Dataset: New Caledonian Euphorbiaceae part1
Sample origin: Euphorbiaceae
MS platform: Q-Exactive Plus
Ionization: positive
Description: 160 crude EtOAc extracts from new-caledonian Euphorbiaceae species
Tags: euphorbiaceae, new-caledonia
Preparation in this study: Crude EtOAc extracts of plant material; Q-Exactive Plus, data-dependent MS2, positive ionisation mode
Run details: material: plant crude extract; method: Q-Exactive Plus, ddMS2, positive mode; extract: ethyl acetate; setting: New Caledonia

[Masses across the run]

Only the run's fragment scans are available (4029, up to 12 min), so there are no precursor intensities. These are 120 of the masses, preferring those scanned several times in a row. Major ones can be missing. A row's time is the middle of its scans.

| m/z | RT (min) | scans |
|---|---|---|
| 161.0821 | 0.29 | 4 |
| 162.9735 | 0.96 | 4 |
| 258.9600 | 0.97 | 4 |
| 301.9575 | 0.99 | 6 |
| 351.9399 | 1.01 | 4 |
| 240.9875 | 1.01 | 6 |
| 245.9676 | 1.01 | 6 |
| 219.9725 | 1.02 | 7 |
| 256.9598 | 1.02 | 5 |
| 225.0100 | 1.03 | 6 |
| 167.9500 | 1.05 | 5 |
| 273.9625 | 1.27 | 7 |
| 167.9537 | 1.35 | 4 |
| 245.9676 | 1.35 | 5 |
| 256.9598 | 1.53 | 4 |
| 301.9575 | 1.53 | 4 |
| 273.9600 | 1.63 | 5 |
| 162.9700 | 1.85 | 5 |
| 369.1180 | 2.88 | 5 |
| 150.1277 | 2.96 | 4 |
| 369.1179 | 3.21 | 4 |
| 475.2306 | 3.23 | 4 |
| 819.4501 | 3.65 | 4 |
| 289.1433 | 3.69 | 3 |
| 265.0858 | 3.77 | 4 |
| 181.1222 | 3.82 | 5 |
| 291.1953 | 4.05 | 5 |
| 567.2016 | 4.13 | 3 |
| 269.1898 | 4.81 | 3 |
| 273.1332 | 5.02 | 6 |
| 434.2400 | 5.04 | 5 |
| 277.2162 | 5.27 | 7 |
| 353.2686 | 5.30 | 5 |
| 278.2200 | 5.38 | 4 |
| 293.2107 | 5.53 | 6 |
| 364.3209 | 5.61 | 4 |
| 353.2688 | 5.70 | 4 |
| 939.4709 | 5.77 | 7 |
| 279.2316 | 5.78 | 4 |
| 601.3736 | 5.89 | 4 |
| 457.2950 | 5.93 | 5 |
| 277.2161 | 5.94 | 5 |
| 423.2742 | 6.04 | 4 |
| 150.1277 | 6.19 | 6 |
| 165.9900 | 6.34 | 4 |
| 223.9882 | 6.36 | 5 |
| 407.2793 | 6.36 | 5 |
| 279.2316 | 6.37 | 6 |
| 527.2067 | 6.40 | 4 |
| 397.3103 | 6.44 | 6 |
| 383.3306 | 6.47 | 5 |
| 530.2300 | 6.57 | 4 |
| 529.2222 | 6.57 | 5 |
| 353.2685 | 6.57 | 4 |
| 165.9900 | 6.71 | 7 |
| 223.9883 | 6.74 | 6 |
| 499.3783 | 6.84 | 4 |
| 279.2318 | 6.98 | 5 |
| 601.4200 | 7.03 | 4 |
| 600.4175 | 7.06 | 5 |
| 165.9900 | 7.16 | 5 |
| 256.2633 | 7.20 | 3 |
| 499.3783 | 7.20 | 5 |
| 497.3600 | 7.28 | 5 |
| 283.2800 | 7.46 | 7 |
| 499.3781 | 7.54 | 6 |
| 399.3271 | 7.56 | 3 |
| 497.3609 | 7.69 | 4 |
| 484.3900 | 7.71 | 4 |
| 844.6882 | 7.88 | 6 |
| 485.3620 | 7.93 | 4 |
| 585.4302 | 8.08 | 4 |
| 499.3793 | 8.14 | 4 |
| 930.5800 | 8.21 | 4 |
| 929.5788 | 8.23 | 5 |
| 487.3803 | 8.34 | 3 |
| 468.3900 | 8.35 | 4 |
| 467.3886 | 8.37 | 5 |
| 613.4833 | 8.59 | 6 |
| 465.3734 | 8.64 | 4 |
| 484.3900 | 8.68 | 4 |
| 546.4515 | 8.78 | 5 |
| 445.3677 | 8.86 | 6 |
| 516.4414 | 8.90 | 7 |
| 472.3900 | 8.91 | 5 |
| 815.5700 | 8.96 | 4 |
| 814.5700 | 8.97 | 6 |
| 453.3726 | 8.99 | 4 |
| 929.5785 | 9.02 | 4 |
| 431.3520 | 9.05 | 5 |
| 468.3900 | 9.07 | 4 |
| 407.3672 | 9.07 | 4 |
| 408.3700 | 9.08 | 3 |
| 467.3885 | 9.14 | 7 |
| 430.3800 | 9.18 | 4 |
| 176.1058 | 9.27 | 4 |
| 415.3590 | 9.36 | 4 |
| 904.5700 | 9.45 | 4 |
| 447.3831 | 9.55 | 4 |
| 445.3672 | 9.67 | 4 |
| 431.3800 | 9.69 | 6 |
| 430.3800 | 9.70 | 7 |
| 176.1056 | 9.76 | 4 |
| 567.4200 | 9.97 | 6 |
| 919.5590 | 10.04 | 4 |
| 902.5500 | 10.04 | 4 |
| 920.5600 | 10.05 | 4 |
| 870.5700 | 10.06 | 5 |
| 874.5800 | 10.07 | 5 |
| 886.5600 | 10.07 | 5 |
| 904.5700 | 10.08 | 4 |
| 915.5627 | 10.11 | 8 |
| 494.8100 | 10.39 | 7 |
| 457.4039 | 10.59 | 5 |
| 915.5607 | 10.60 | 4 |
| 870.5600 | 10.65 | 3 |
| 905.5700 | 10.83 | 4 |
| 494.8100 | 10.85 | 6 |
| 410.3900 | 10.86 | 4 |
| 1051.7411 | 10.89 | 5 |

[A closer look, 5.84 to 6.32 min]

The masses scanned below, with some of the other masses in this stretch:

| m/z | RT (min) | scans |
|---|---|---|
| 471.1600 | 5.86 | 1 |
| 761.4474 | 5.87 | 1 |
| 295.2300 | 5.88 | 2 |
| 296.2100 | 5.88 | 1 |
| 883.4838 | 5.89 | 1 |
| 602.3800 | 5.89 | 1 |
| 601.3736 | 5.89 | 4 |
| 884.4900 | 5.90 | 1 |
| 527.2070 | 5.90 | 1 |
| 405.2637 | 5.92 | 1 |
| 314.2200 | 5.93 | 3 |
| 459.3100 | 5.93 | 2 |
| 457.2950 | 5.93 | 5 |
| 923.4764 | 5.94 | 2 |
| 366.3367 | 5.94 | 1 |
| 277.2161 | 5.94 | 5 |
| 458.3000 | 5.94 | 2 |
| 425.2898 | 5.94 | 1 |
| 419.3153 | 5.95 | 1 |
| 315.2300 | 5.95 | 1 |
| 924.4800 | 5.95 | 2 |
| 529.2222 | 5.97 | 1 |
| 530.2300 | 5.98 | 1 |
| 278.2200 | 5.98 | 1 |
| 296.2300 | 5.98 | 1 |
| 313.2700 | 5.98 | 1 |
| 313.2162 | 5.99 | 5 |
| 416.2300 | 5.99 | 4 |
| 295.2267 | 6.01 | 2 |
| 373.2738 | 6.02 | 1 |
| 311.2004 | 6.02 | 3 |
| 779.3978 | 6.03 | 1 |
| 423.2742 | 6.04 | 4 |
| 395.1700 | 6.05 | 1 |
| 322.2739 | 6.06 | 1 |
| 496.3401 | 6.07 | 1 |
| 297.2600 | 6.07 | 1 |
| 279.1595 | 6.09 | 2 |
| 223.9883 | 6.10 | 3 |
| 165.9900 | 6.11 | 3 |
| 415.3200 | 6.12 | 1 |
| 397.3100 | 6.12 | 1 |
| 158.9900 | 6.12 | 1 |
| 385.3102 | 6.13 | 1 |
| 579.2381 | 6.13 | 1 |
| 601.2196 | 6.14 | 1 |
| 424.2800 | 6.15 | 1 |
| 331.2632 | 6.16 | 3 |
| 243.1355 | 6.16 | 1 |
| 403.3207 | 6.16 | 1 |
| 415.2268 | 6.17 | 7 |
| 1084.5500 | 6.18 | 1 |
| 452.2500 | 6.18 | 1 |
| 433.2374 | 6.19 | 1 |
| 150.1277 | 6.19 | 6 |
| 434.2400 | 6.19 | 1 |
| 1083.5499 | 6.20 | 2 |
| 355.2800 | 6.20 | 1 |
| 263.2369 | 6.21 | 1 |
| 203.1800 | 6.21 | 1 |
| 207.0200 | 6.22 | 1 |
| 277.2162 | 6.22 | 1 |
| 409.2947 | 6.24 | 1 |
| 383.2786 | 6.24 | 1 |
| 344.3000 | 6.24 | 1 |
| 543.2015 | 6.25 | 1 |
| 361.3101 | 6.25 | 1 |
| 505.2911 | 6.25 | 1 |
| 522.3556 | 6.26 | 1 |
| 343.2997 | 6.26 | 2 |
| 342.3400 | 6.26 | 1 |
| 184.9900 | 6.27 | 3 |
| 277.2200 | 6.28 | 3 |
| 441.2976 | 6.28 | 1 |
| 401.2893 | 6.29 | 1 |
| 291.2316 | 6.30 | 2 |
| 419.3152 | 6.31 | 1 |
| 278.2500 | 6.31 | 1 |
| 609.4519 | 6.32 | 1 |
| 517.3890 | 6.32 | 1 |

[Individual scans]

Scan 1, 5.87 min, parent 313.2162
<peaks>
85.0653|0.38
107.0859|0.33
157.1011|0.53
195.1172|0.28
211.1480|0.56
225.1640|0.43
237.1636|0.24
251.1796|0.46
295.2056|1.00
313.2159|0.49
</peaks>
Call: C21H28O2, [M+H]+: dydrogesterone or an isomer (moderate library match). CC(=O)C1CCC2C3C=CC4=CC(=O)CCC4(C)C3CCC12C Alternative with the same formula: CC(=O)C1CCC2C3=CC=C4CC(=O)CCC4(C)C3CCC12C. Belongs to Lipids and lipid-like molecules / Steroids and steroid derivatives.
Peaks: 85.0653 = C5H9O+; 107.0859 = C8H11+; 157.1011 = C12H13+; 195.1172 = C15H15+; 211.1480 = C16H19+; 237.1636 = C18H21+; 295.2056 = C21H27O+; 313.2159 = C21H29O2+ (precursor)

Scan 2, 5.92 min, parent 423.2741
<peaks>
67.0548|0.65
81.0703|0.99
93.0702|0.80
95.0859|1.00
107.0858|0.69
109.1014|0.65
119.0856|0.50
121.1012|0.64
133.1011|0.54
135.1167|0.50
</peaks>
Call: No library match. Formula: undetermined. Small ions: 119.0856 C9H11+, 109.1014 C8H13+, 107.0858 C8H11+, 95.0859 C7H11+, 93.0702 C7H9+, 81.0703 C6H9+, 67.0548 C5H7+.

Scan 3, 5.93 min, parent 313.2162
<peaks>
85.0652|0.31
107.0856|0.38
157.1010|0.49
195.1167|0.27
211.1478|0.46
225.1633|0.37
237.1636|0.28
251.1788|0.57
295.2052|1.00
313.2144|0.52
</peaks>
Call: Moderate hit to dydrogesterone, CC(=O)C1CCC2C3C=CC4=CC(=O)CCC4(C)C3CCC12C; C21H28O2 as [M+H]+. The formula is firmer than the structure. The spectrum does not separate it from CC(=O)C1CCC2C3=CC=C4CC(=O)CCC4(C)C3CCC12C. Belongs to Steroids and steroid derivatives.
Peaks: 85.0652 = C5H9O+; 107.0856 = C8H11+; 157.1010 = C12H13+; 195.1167 = C15H15+; 211.1478 = C16H19+; 237.1636 = C18H21+; 295.2052 = C21H27O+; 313.2144 = C21H29O2+ (precursor)

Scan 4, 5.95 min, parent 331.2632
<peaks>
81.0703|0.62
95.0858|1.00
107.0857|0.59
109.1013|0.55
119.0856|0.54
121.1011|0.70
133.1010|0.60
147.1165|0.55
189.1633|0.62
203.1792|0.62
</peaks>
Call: Tentative: FA 22:5 (C22H34O2, [M+H]+). The chain is known only by its carbons and double bonds. Belongs to fatty acid.
Peaks: 81.0703 = C6H9+; 95.0858 = C7H11+; 107.0857 = C8H11+; 109.1013 = C8H13+; 119.0856 = C9H11+; 189.1633 = C14H21+; 203.1792 = C15H23+

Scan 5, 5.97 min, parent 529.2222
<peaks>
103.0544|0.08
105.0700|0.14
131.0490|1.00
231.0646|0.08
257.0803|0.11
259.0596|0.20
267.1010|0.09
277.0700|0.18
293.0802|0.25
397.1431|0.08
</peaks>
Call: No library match. Formula: undetermined. Small ions: 105.0700 C8H9+, 103.0544 C8H7+.

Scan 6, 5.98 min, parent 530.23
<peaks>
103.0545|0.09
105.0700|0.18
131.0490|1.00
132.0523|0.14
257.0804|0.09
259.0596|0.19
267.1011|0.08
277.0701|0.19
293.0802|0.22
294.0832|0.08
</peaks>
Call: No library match. Formula: undetermined. Small ions: 105.0700 C8H9+, 103.0545 C8H7+.

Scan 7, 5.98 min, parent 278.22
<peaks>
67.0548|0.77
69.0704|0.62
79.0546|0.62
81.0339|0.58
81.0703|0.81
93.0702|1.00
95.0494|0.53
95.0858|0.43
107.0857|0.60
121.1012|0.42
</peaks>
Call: Tentative composition C18H29O2+. The selected precursor is its M+1 isotope peak.

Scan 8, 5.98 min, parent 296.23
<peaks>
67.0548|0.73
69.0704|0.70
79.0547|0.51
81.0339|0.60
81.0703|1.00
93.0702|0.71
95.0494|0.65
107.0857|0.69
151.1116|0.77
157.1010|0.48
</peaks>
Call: Ion formula C18H31O3+; adduct and structure open. The selected precursor is its M+1 isotope peak.

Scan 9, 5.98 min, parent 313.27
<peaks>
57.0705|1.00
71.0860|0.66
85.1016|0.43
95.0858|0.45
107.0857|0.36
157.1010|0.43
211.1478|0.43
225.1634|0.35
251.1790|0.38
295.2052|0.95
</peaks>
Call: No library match. Formula: undetermined. Small ions: 107.0857 C8H11+, 95.0858 C7H11+, 85.1016 C6H13+, 71.0860 C5H11+, 57.0705 C4H9+.

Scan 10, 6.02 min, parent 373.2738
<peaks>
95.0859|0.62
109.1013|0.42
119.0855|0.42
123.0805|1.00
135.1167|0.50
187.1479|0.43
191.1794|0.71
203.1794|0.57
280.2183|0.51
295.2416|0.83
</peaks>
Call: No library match. Formula: undetermined. Small ions: 123.0805 C8H11O+, 119.0855 C9H11+, 109.1013 C8H13+, 95.0859 C7H11+.

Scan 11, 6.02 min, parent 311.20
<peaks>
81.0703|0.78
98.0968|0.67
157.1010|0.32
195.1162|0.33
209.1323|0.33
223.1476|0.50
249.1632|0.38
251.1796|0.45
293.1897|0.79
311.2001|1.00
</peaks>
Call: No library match. Formula: undetermined. Small ions: 157.1010 C12H13+, 98.0968 C6H12N+, 81.0703 C6H9+.

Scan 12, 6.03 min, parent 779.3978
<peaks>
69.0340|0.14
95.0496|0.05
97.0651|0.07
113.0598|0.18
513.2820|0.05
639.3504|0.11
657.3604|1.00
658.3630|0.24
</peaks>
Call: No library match. Formula: undetermined. Small ions: 113.0598 C6H9O2+, 97.0651 C6H9O+, 69.0340 C4H5O+.

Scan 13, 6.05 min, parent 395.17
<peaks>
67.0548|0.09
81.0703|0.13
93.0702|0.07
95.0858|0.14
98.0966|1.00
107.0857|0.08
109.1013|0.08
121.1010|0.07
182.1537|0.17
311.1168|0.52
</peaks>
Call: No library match. Formula: undetermined. Small ions: 109.1013 C8H13+, 107.0857 C8H11+, 98.0966 C6H12N+, 95.0858 C7H11+, 93.0702 C7H9+, 81.0703 C6H9+, 67.0548 C5H7+.

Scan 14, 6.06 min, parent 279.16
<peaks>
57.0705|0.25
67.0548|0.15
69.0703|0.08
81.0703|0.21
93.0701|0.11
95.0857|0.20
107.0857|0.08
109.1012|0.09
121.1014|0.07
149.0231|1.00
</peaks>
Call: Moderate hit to Dibutyl phthalate, CCCCOC(=O)c1ccccc1C(=O)OCCCC; C16H22O4 as [M+H]+. The formula is firmer than the structure. Compound class: Benzene and substituted derivatives.
Peaks: 67.0548 = C5H7+; 69.0703 = C5H9+; 81.0703 = C6H9+; 93.0701 = C7H9+; 95.0857 = C7H11+; 109.1012 = C8H13+; 149.0231 = C8H5O3+

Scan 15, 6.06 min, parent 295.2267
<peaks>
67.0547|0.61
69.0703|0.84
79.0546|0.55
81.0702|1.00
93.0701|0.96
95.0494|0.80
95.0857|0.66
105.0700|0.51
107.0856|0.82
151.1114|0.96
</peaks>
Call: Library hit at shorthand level: FA 18:3;O | C18H30O3 | [M+H]+. Only the carbons, unsaturation and extra oxygens of the chain are known. Belongs to fatty acid.
Peaks: 67.0547 = C5H7+; 69.0703 = C5H9+; 79.0546 = C6H7+; 81.0702 = C6H9+; 93.0701 = C7H9+; 95.0494 = C6H7O+; 95.0857 = C7H11+; 105.0700 = C8H9+; 107.0856 = C8H11+; 151.1114 = C10H15O+

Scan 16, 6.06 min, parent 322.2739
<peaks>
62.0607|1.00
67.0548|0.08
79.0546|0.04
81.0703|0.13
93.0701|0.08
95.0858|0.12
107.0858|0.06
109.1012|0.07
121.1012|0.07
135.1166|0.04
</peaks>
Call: [M+H]+ of NAE 18:3, C20H35NO2; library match, given at the level the spectrum supports. Double-bond position and branching are not determined. Compound class: N-acylethanolamine.
Peaks: 62.0607 = C2H8NO+; 67.0548 = C5H7+; 79.0546 = C6H7+; 81.0703 = C6H9+; 93.0701 = C7H9+; 95.0858 = C7H11+; 107.0858 = C8H11+; 109.1012 = C8H13+

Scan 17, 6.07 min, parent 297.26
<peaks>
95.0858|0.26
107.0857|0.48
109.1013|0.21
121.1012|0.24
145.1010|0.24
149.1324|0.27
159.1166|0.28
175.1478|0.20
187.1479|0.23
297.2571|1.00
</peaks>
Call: Possibly a dimer of the ion at 149.1324. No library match. Formula: undetermined. Small ions: 109.1013 C8H13+, 95.0858 C7H11+.

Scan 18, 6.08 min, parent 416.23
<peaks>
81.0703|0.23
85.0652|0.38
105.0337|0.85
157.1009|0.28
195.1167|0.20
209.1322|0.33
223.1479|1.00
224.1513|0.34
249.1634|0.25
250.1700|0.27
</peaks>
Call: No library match. Formula: undetermined. Small ions: 157.1009 C12H13+, 85.0652 C5H9O+, 81.0703 C6H9+.

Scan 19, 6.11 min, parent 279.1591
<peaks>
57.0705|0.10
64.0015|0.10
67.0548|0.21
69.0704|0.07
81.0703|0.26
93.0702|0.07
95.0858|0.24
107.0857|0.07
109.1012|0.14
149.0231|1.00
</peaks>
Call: Tentative: Dibutyl phthalate (C16H22O4, [M+H]+), CCCCOC(=O)c1ccccc1C(=O)OCCCC, or a close isomer. Belongs to Benzenoids > Benzene and substituted derivatives.
Peaks: 67.0548 = C5H7+; 69.0704 = C5H9+; 81.0703 = C6H9+; 93.0702 = C7H9+; 95.0858 = C7H11+; 109.1012 = C8H13+; 149.0231 = C8H5O3+

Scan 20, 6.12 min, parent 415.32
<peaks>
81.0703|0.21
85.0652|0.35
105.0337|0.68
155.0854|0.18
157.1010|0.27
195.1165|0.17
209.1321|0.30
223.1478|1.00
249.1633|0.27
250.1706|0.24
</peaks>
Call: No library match. Formula: undetermined. Small ions: 157.1010 C12H13+, 155.0854 C12H11+, 85.0652 C5H9O+, 81.0703 C6H9+.

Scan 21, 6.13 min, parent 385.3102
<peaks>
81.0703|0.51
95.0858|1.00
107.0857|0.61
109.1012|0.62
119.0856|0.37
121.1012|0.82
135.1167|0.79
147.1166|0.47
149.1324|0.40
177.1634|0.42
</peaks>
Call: Level 2: Obeticholic acid | C26H44O4 | [M+H-2H2O]+ | CCC1C(O)C2C3CCC(C(C)CCC(=O)O)C3(C)CCC2C2(C)CCC(O)CC12. Belongs to Lipids and lipid-like molecules / Steroids and steroid derivatives.
Peaks: 81.0703 = C6H9+; 95.0858 = C7H11+; 107.0857 = C8H11+; 109.1012 = C8H13+; 119.0856 = C9H11+; 149.1324 = C11H17+; 177.1634 = C13H21+

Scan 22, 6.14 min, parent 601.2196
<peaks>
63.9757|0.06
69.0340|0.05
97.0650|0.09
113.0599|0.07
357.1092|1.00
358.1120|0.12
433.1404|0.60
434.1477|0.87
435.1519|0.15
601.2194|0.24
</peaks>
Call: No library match. Formula: undetermined. Small ions: 113.0599 C6H9O2+, 97.0650 C6H9O+, 69.0340 C4H5O+.

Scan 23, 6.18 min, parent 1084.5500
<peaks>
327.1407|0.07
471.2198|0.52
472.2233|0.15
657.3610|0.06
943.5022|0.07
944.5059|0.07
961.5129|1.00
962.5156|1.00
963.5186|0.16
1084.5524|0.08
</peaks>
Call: Ion C56H84NaO19+, likely [M+Na]+ of C56H84O19; structure open. Class: Steroids and steroid derivatives. The selected precursor is its M+1 isotope peak.

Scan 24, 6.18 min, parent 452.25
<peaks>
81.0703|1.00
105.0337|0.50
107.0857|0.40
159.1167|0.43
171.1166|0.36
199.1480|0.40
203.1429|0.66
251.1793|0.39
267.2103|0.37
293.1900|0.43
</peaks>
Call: Tentative composition C28H35O5+. The selected precursor is its M+1 isotope peak.

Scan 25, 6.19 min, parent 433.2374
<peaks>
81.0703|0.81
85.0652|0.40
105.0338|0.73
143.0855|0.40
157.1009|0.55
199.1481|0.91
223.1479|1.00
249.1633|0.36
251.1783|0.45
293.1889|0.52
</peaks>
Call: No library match. Formula: undetermined. Small ions: 157.1009 C12H13+, 143.0855 C11H11+, 85.0652 C5H9O+, 81.0703 C6H9+.

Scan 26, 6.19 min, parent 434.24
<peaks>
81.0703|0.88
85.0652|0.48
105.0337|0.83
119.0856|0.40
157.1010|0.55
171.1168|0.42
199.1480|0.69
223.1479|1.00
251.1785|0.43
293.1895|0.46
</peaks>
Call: Tentative composition C28H33O4+. The selected precursor is its M+1 isotope peak.

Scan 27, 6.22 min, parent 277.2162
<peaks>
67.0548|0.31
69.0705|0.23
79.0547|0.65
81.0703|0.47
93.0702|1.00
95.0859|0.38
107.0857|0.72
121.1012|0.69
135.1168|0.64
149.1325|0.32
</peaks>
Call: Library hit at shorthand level: FA 18:3;O | C18H30O3 | [M+H-H2O]+. Belongs to fatty acid.
Peaks: 67.0548 = C5H7+; 69.0705 = C5H9+; 79.0547 = C6H7+; 81.0703 = C6H9+; 93.0702 = C7H9+; 95.0859 = C7H11+; 107.0857 = C8H11+; 149.1325 = C11H17+

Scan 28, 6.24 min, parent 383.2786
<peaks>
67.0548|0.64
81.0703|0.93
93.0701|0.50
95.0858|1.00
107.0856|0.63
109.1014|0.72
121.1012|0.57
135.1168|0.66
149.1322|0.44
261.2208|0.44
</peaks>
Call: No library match. Formula: undetermined. Small ions: 149.1322 C11H17+, 109.1014 C8H13+, 107.0856 C8H11+, 95.0858 C7H11+, 93.0701 C7H9+, 81.0703 C6H9+, 67.0548 C5H7+.

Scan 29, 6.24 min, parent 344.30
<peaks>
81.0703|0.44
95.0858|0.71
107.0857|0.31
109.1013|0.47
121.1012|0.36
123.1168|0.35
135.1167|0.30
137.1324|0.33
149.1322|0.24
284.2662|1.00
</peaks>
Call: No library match. Formula: undetermined. Small ions: 137.1324 C10H17+, 123.1168 C9H15+, 109.1013 C8H13+, 107.0857 C8H11+, 95.0858 C7H11+, 81.0703 C6H9+.

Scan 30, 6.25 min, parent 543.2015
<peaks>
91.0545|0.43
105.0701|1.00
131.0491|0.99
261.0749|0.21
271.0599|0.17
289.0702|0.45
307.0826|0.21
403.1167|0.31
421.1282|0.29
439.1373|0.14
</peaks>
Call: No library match. Formula: undetermined. Small ions: 105.0701 C8H9+, 91.0545 C7H7+. Commonly read as 91.0545 (benzyl or tropylium), though other structures fit.

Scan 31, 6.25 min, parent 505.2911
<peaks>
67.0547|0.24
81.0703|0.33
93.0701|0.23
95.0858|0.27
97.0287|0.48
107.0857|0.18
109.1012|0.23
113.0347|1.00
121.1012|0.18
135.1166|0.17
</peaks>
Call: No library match. Formula: undetermined. Small ions: 113.0347 C4H5N2O2+, 109.1012 C8H13+, 107.0857 C8H11+, 97.0287 C5H5O2+, 95.0858 C7H11+, 93.0701 C7H9+, 81.0703 C6H9+, 67.0547 C5H7+.

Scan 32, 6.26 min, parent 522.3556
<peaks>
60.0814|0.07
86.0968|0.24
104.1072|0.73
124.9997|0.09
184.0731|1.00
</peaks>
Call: LPC 18:1, C26H52NO7P, [M+H]+; lysophosphatidylcholine by its class-specific fragments.
Peaks: 60.0814 = C3H10N+; 86.0968 = C5H12N+; 104.1072 = C5H14NO+; 124.9997 = C2H6O4P+; 184.0731 = C5H15NO4P+

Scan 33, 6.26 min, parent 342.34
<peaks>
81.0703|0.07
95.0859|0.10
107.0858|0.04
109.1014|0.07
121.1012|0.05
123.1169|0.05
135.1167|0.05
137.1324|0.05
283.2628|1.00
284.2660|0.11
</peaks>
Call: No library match. Formula: undetermined. Small ions: 137.1324 C10H17+, 123.1169 C9H15+, 109.1014 C8H13+, 95.0859 C7H11+, 81.0703 C6H9+.

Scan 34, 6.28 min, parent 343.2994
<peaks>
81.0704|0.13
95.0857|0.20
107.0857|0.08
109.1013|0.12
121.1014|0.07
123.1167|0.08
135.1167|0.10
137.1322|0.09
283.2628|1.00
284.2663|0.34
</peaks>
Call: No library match. Formula: undetermined. Small ions: 137.1322 C10H17+, 123.1167 C9H15+, 109.1013 C8H13+, 107.0857 C8H11+, 95.0857 C7H11+, 81.0704 C6H9+.

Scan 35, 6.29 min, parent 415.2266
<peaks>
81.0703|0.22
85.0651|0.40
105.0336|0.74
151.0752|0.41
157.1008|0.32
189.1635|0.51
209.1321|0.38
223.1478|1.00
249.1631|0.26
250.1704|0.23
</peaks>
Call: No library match. Formula: undetermined. Small ions: 157.1008 C12H13+, 85.0651 C5H9O+, 81.0703 C6H9+.

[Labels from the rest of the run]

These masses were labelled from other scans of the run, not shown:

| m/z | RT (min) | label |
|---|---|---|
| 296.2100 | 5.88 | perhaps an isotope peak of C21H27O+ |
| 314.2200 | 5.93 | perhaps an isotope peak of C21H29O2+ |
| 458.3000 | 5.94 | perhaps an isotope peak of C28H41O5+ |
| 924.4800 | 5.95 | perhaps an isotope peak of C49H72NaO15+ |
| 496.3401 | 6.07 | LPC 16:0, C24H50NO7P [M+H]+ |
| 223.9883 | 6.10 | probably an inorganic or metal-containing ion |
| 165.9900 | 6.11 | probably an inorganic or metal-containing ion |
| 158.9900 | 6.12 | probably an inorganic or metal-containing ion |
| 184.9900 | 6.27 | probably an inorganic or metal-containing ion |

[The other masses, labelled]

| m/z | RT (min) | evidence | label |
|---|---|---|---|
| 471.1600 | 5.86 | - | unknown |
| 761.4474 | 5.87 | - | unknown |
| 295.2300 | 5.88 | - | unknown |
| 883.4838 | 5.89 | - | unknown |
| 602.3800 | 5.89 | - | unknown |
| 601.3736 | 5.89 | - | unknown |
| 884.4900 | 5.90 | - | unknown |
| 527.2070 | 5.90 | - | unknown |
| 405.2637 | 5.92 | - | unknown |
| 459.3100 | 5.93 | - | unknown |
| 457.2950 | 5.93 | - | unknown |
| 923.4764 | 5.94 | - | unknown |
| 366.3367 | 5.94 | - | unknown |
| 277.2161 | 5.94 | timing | probably [M+H-H2O]+ of the molecule that gives 295.2267 (putatively FA 18:3;O) |
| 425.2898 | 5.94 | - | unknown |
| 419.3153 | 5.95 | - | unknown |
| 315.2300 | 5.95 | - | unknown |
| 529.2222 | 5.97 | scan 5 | unknown |
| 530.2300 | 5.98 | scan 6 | unknown |
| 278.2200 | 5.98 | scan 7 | perhaps an isotope peak of C18H29O2+ |
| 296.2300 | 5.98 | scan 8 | perhaps an isotope peak of C18H31O3+ |
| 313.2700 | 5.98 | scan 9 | unknown |
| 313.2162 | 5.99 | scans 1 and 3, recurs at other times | tentatively dydrogesterone or an isomer, C21H28O2 [M+H]+ (perhaps background, or a peak's tail) |
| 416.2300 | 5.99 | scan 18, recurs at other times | unknown (perhaps background, or a peak's tail) |
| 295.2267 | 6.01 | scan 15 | putatively FA 18:3;O, C18H30O3 [M+H]+ |
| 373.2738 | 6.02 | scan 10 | unknown |
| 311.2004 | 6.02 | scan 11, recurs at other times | unknown (perhaps background, or a peak's tail) |
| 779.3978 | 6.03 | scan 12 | unknown |
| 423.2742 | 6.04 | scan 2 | unknown |
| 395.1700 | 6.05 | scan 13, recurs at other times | unknown (perhaps background, or a peak's tail) |
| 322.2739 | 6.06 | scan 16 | putatively NAE 18:3, C20H35NO2 [M+H]+ |
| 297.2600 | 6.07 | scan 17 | unknown |
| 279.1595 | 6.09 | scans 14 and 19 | tentatively Dibutyl phthalate or an isomer, C16H22O4 [M+H]+, usually a lab contaminant |
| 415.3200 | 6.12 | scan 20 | unknown |
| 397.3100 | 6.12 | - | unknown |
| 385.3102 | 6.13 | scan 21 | putatively Obeticholic acid, C26H44O4 [M+H-2H2O]+ |
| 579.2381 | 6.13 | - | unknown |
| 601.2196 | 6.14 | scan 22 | unknown |
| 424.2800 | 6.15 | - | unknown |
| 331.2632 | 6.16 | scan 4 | tentatively FA 22:5 or an isomer, C22H34O2 [M+H]+ |
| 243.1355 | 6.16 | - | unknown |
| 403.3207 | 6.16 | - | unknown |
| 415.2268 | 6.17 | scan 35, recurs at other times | unknown (perhaps background, or a peak's tail) |
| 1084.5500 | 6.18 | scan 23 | perhaps an isotope peak of C56H84NaO19+ |
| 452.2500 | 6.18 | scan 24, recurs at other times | perhaps an isotope peak of C28H35O5+ (perhaps background, or a peak's tail) |
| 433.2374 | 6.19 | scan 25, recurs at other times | unknown (perhaps background, or a peak's tail) |
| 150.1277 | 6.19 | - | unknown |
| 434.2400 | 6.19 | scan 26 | perhaps an isotope peak of C28H33O4+ |
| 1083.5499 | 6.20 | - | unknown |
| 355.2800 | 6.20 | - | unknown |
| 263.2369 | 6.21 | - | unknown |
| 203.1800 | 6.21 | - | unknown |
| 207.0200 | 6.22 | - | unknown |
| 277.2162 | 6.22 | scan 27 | putatively FA 18:3;O, C18H30O3 [M+H-H2O]+ |
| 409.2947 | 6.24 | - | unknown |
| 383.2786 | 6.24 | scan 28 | unknown |
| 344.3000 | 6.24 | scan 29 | unknown |
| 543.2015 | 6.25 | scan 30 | unknown |
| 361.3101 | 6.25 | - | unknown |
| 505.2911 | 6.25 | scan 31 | unknown |
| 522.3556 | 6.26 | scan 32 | LPC 18:1, C26H52NO7P [M+H]+ |
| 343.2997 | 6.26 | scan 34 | unknown |
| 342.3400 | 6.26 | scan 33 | unknown |
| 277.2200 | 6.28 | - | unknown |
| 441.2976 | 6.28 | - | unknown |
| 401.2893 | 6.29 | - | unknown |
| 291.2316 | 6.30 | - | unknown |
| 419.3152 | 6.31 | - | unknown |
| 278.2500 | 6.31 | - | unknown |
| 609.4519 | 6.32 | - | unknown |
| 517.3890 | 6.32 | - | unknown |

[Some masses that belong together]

- At 6.01 min, 2 masses probably come from one molecule, putatively FA 18:3;O (C18H30O3): 295.2267 [M+H]+ and 277.2161 [M+H-H2O]+.